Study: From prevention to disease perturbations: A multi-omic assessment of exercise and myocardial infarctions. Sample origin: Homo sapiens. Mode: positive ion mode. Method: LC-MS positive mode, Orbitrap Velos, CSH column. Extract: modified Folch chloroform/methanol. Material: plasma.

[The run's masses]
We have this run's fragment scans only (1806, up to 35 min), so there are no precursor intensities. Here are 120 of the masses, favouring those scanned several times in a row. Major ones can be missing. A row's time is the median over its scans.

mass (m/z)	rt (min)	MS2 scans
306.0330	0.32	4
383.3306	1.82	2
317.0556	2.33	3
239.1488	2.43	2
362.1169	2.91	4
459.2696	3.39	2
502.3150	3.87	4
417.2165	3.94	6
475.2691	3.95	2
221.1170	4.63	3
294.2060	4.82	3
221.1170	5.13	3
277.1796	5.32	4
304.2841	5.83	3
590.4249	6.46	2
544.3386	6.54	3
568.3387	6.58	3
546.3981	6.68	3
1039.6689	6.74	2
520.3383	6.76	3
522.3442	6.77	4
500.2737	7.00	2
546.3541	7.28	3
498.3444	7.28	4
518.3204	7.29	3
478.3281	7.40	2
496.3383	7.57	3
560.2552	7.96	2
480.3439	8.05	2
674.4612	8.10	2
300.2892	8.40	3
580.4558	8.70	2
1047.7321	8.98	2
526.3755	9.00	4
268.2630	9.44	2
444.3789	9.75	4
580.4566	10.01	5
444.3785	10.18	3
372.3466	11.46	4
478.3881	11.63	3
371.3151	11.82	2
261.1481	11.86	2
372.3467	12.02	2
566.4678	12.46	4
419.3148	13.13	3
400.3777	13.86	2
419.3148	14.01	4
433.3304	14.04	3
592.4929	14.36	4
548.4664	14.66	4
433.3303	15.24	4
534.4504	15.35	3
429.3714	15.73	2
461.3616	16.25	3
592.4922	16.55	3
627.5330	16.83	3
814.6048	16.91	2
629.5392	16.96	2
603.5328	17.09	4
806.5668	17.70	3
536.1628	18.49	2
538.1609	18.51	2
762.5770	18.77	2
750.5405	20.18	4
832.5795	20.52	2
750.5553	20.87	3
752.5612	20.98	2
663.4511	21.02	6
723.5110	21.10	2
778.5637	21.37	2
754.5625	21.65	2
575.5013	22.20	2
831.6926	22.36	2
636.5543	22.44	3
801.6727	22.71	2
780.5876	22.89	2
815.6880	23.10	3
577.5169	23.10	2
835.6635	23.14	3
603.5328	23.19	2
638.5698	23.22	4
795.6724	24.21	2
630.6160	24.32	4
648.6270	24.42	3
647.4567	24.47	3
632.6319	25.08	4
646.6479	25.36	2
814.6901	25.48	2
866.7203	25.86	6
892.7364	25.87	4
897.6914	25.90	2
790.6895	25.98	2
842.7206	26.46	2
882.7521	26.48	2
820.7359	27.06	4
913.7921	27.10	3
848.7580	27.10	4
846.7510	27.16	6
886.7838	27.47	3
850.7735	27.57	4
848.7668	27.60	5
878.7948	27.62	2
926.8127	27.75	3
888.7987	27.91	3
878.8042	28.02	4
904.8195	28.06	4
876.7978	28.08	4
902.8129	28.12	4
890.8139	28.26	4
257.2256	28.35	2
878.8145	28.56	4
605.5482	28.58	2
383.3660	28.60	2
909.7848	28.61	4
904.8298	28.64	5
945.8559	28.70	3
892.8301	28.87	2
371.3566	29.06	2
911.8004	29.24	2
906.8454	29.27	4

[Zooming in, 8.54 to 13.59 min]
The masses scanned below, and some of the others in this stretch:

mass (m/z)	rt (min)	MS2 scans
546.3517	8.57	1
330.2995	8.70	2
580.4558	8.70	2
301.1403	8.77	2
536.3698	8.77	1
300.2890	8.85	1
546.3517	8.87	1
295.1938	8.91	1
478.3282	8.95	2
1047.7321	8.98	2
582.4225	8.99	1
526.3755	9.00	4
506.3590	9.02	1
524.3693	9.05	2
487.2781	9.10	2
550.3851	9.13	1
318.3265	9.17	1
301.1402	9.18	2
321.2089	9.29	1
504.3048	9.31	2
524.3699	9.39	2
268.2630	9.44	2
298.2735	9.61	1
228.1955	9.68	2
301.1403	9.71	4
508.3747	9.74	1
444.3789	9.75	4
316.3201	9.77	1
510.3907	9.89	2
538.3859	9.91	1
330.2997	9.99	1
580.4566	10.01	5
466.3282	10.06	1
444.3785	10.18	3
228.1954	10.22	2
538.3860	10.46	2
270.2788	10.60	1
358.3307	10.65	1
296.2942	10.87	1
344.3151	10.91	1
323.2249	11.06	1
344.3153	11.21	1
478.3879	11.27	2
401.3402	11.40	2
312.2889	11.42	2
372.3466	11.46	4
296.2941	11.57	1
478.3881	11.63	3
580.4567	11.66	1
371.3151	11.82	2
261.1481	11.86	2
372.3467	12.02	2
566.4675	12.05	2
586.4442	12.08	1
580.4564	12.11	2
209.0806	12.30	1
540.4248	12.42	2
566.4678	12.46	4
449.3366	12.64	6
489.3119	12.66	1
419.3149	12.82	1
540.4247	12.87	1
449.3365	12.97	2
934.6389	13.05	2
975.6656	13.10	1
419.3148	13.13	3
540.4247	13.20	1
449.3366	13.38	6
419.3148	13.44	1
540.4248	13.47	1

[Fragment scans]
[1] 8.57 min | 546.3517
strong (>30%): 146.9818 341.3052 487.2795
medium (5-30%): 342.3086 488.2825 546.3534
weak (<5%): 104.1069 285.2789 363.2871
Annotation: A weak lead: LPC 18:0, C26H54NO7P, [M+Na]+. (p = 0.52).
Peaks: 146.9818: C2H5NaO4P+; 341.3052: C21H41O3+; 487.2795: C23H45NaO7P+ (loss of C3H9N); 546.3534: C26H54NNaO7P+ (precursor)

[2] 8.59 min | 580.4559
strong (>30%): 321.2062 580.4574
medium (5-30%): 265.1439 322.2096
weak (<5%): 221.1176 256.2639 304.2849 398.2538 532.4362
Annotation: Ranked ion formulas (unconfirmed): C34H62NO6+ 0.86. Under C34H62NO6+: peaks explained: 321.2062 C19H29O4+, 265.1439 C15H21O4+. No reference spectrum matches.

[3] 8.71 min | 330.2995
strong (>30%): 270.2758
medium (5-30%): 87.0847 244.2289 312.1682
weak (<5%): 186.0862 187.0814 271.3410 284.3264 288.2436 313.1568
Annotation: Best ion formula, uncertain: C19H40NO3+. Some main peaks are unassigned, so the spectrum may be mixed.

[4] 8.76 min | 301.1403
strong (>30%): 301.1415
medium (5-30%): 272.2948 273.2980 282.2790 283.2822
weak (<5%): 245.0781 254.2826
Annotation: Ion formula C16H22NaO4+; adduct and structure open. This ion alone may not settle the call.

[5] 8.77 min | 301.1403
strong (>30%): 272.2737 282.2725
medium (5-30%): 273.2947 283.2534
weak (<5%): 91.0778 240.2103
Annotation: Ion formula C16H22NaO4+; adduct and structure open. This ion alone may not settle the call. Some main peaks are unassigned, so the spectrum may be mixed.

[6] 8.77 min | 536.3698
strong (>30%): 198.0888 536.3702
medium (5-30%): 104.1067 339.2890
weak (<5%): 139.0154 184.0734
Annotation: Likely the lipid LPC 19:1 or its isomer PC O-19:1 (C27H54NO7P, [M+H]+). (p = 0.83).
Peaks: 104.1067: C5H14NO+; 198.0888: C6H17NO4P+; 339.2890: C21H39O3+ (loss of C6H16NO4P); 536.3702: C27H55NO7P+ (precursor)

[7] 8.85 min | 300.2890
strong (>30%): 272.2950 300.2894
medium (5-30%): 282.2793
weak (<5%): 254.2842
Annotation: Likely formula C18H37NO2 ([M+H]+, ion C18H38NO2+). (p = 0.83).
Peaks: 272.2950: C17H38NO+ (loss of CO); 282.2793: C18H36NO+ (loss of H2O); 300.2894: C18H38NO2+ (precursor)

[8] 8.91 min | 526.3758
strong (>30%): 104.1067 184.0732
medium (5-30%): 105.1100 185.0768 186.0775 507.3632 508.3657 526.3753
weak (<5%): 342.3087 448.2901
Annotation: Best ion formula, uncertain: C26H55NO7P+. What was isolated is the M+2 isotope of that ion. (p = 0.89)

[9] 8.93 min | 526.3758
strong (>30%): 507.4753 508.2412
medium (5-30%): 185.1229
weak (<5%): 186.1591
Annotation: Best ion formula, uncertain: C26H55NO7P+. What was isolated is the M+2 isotope of that ion.

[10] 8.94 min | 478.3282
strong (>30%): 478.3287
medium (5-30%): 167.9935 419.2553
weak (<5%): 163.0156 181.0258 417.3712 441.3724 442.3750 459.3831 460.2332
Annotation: Best ion formula, uncertain: C24H49NO6P+.

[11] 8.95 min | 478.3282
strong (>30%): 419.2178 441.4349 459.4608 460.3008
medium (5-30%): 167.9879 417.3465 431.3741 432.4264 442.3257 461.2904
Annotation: Best ion formula, uncertain: C24H49NO6P+. A better scan would help confirm this. Some main peaks are unassigned, so the spectrum may be mixed.

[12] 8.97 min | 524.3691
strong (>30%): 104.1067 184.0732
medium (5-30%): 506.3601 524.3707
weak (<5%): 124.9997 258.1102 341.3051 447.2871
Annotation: Fragments are those of a lysophosphatidylcholine. Mass fits LPC 18:0, C26H54NO7P, as [M+H]+. Branching and the place of the chain on the backbone are not determined.
Peaks: 104.1067: C5H14NO+; 184.0732: C5H15NO4P+; 341.3051: C21H41O3+ (loss of C5H14NO4P); 506.3601: C26H53NO6P+ (loss of H2O); 524.3707: C26H55NO7P+ (precursor)

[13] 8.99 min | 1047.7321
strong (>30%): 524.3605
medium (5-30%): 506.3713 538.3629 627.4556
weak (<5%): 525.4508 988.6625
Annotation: Comes out with scan 12, and together they fit one molecule, C26H54NO7P, as [M+H]+ there and [2M+H]+ here. So this ion is probably C52H109N2O14P2+.

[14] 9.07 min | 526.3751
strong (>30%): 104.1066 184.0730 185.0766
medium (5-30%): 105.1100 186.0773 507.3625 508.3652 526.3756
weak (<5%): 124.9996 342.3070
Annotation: Best ion formula, uncertain: C26H55NO7P+. What was isolated is the M+2 isotope of that ion. (p = 0.70)

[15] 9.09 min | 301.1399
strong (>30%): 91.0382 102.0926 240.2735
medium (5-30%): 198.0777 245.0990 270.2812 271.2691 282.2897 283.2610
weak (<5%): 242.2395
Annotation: Best ion formula, uncertain: C16H22NaO4+. A better scan would help confirm this. Some main peaks are unassigned, so the spectrum may be mixed.

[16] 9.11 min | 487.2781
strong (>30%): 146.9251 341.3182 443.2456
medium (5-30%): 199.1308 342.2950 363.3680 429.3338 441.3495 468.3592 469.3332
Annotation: Best ion formula, uncertain: C23H45NaO7P+. A better scan would help confirm this.

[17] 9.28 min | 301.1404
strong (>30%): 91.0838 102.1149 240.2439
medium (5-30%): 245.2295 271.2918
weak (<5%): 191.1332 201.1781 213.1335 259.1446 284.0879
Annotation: Best ion formula, uncertain: C16H22NaO4+. A better scan would help confirm this.

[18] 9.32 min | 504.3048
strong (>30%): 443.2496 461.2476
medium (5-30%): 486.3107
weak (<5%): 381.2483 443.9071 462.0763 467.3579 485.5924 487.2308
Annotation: Ion formula C23H48NNaO7P+; adduct and structure open. A better scan would help confirm this.

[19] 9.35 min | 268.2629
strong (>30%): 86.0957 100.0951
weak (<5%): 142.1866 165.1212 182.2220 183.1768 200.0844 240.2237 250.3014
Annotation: Best ion formula, uncertain: C17H34NO+.

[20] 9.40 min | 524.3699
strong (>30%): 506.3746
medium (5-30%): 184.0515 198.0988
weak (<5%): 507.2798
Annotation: Ion formula C26H55NO7P+; adduct and structure open. Some main peaks are unassigned, so the spectrum may be mixed.

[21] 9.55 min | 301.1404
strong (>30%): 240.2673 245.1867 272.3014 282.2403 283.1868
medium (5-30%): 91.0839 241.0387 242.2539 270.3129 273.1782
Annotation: Ion formula C16H22NaO4+; adduct and structure open. This ion alone may not settle the call.

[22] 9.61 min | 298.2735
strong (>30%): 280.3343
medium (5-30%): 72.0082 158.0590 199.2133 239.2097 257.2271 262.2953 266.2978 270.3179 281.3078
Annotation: Best ion formula, uncertain: C18H36NO2+. Some main peaks are unassigned, so the spectrum may be mixed.

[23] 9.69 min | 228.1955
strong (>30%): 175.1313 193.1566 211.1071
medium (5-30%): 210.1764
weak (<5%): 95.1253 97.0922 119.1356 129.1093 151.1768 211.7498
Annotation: Ion formula C13H26NO2+; adduct and structure open. A better scan would help confirm this. Some main peaks are unassigned, so the spectrum may be mixed.

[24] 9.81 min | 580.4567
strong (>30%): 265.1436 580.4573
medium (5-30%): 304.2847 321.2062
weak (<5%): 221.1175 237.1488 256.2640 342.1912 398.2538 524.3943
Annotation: Best ion formula, uncertain: C34H62NO6+. A better scan would help confirm this. (p = 0.60).
Peaks: 221.1175: C13H17O3+; 237.1488: C14H21O3+; 265.1436: C15H21O4+; 304.2847: C17H38NO3+; 321.2062: C19H29O4+; 580.4573: C34H62NO6+ (precursor)

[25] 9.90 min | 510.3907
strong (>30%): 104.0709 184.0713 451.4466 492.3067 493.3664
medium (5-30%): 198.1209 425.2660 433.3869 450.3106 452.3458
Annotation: Best ion formula, uncertain: C26H57NO6P+.

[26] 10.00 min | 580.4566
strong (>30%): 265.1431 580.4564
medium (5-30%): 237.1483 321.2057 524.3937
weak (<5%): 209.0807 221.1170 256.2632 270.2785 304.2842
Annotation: Best ion formula, uncertain: C34H62NO6+. A better scan would help confirm this. (p = 0.67).
Peaks: 221.1170: C13H17O3+; 237.1483: C14H21O3+; 265.1431: C15H21O4+; 304.2842: C17H38NO3+; 321.2057: C19H29O4+; 524.3937: C30H54NO6+ (loss of C4H8); 580.4564: C34H62NO6+ (precursor)

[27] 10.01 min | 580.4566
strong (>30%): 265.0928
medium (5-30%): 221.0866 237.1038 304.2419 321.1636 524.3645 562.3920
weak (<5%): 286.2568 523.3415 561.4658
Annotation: Best ion formula, uncertain: C34H62NO6+. A better scan would help confirm this.

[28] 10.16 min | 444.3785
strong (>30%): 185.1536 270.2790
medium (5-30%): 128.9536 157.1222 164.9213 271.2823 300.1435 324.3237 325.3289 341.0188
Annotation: By mass alone: 157.1222 C9H17O2+. Ranked ion formulas (unconfirmed): C24H50N3O4+ 0.30. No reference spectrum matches.

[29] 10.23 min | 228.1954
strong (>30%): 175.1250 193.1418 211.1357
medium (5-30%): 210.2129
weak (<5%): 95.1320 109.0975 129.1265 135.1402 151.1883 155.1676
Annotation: Best ion formula, uncertain: C13H26NO2+. A better scan would help confirm this. Some main peaks are unassigned, so the spectrum may be mixed.

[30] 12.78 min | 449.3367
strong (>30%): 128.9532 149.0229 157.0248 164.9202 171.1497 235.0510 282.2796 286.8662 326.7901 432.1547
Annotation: Best ion formula, uncertain: C26H45N2O4+. A better scan would help confirm this.

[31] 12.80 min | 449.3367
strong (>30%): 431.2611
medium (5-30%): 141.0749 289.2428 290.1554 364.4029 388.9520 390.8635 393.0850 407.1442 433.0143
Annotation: Best ion formula, uncertain: C26H45N2O4+. A better scan would help confirm this. Some main peaks are unassigned, so the spectrum may be mixed.

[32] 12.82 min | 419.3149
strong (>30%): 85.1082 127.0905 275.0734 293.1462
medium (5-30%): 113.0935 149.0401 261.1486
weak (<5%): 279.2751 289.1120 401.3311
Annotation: Best ion formula, uncertain: C26H43O4+. A better scan would help confirm this. Some main peaks are unassigned, so the spectrum may be mixed.

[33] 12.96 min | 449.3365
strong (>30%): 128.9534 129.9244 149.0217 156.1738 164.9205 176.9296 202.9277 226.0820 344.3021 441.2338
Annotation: Ion formula C26H45N2O4+; adduct and structure open. A better scan would help confirm this.

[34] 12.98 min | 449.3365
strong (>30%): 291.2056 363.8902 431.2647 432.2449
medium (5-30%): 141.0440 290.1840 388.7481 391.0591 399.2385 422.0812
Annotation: Best ion formula, uncertain: C26H45N2O4+. A better scan would help confirm this. Some main peaks are unassigned, so the spectrum may be mixed.

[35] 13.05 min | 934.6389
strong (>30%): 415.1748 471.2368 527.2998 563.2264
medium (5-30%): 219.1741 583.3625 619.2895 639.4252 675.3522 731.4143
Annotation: Tentatively CC(C)(C)c1cc(CCC(=O)OCC(CO)(COC(=O)CCc2cc(C(C)(C)C)c(O)c(C(C)(C)C)c2)COC(=O)CCc2cc(C(C)(C)C)c(O)c(C(C)(C)C)c2)cc(C(C)(C)C)c1O (C56H84O10, [M+NH4]+). (p = 0.70).
Structure candidates for C56H84O10 [M+NH4]+, most likely first: CC(C)(C)c1cc(CCC(=O)OCC(CO)(COC(=O)CCc2cc(C(C)(C)C)c(O)c(C(C)(C)C)c2)COC(=O)CCc2cc(C(C)(C)C)c(O)c(C(C)(C)C)c2)cc(C(C)(C)C)c1O 0.70; not listed 0.30
Peaks: 219.1741: C15H23O+; 415.1748: C23H27O7+; 471.2368: C27H35O7+; 527.2998: C31H43O7+; 583.3625: C35H51O7+; 639.4252: C39H59O7+

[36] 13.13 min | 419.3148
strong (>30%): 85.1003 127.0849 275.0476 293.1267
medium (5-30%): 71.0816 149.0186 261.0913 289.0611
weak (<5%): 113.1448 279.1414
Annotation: Best ion formula, uncertain: C26H43O4+. Some main peaks are unassigned, so the spectrum may be mixed.

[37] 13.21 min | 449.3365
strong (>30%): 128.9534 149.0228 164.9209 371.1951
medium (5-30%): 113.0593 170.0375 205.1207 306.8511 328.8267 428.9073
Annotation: Best ion formula, uncertain: C26H45N2O4+. A better scan would help confirm this.

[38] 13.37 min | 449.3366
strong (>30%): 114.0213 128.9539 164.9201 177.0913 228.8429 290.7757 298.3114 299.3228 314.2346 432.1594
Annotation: Best ion formula, uncertain: C26H45N2O4+. A better scan would help confirm this.

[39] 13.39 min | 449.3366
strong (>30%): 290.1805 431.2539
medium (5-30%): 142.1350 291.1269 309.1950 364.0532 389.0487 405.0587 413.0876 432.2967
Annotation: Best ion formula, uncertain: C26H45N2O4+. A better scan would help confirm this. Some main peaks are unassigned, so the spectrum may be mixed.

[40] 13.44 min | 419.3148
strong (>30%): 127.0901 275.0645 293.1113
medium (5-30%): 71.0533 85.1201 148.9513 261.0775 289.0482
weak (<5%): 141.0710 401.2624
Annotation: Ion formula C26H43O4+; adduct and structure open. A better scan would help confirm this. Some main peaks are unassigned, so the spectrum may be mixed.

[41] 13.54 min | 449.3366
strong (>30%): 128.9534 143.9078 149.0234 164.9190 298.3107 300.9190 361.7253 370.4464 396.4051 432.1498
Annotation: Best ion formula, uncertain: C26H45N2O4+. A better scan would help confirm this.

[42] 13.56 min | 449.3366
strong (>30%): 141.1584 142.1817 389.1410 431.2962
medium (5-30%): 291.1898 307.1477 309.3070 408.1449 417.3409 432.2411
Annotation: Best ion formula, uncertain: C26H45N2O4+. A better scan would help confirm this. Some main peaks are unassigned, so the spectrum may be mixed.

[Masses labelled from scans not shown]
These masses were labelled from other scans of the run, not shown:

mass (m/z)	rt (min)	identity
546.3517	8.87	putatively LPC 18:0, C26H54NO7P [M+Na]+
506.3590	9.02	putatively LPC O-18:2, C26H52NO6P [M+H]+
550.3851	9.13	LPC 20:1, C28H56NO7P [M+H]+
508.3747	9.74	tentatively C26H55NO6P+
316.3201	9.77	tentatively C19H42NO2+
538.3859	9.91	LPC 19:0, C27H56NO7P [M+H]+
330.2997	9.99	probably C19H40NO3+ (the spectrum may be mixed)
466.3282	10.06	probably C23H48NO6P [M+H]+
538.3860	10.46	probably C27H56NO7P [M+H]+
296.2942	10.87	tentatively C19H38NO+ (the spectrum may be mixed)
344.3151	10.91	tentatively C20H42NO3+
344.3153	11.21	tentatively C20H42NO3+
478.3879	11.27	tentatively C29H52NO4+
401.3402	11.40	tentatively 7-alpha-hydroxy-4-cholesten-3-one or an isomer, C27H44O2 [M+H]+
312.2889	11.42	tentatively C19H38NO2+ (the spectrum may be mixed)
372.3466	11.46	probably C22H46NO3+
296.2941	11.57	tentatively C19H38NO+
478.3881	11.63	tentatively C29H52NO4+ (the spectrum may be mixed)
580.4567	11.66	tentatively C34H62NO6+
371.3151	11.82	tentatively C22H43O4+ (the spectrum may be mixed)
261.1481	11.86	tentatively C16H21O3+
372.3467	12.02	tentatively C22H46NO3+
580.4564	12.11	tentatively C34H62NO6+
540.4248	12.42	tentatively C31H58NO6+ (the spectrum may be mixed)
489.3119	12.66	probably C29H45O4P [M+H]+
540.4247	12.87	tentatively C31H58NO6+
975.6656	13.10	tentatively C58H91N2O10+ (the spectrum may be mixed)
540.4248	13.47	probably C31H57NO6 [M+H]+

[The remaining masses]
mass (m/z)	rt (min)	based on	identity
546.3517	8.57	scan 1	tentatively LPC 18:0, C26H54NO7P [M+Na]+
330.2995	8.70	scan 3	tentatively C19H40NO3+ (the spectrum may be mixed)
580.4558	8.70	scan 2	unassigned
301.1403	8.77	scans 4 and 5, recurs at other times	probably C16H22NaO4+ (perhaps background, or a peak's tail)
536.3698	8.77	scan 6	likely LPC 19:1 or its isomer PC O-19:1, C27H54NO7P [M+H]+
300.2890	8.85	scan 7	probably C18H37NO2 [M+H]+
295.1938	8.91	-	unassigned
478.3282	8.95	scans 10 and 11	tentatively C24H49NO6P+
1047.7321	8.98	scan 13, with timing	probably [2M+H]+ of the molecule that gives 524.3693 (LPC 18:0)
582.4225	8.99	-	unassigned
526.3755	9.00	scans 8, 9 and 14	perhaps an isotope peak of C26H55NO7P+
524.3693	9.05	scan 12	LPC 18:0, C26H54NO7P [M+H]+
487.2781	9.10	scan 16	tentatively C23H45NaO7P+
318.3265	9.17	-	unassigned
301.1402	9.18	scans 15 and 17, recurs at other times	tentatively C16H22NaO4+ (the spectrum may be mixed) (perhaps background, or a peak's tail)
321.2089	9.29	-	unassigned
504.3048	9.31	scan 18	probably C23H48NNaO7P+
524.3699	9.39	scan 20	probably C26H55NO7P+ (the spectrum may be mixed)
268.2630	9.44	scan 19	tentatively C17H34NO+
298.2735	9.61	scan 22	tentatively C18H36NO2+ (the spectrum may be mixed)
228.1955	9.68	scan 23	probably C13H26NO2+ (the spectrum may be mixed)
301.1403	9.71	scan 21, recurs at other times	probably C16H22NaO4+ (perhaps background, or a peak's tail)
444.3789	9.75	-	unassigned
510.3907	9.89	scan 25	tentatively C26H57NO6P+
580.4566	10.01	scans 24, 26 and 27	tentatively C34H62NO6+
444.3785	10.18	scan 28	unassigned
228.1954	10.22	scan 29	tentatively C13H26NO2+ (the spectrum may be mixed)
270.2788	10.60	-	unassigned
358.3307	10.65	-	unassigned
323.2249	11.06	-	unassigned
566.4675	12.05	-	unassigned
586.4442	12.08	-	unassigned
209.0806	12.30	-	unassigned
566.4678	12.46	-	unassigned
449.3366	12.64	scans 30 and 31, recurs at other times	tentatively C26H45N2O4+ (perhaps background, or a peak's tail)
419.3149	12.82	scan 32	tentatively C26H43O4+ (the spectrum may be mixed)
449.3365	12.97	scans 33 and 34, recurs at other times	probably C26H45N2O4+ (perhaps background, or a peak's tail)
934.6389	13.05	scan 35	tentatively CC(C)(C)c1cc(CCC(=O)OCC(CO)(COC(=O)CCc2cc(C(C)(C)C)c(O)c(C(C)(C)C)c2)COC(=O)CCc2cc(C(C)(C)C)c(O)c(C(C)(C)C)c2)cc(C(C)(C)C)c1O, C56H84O10 [M+NH4]+, usually a lab contaminant
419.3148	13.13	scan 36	tentatively C26H43O4+ (the spectrum may be mixed)
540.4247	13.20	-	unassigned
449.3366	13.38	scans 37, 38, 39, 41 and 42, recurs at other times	tentatively C26H45N2O4+ (perhaps background, or a peak's tail)
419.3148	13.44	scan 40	probably C26H43O4+ (the spectrum may be mixed)

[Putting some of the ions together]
- At 9.05 min, 2 masses probably come from one molecule, LPC 18:0 (C26H54NO7P): 524.3693 [M+H]+ and 1047.7321 [2M+H]+.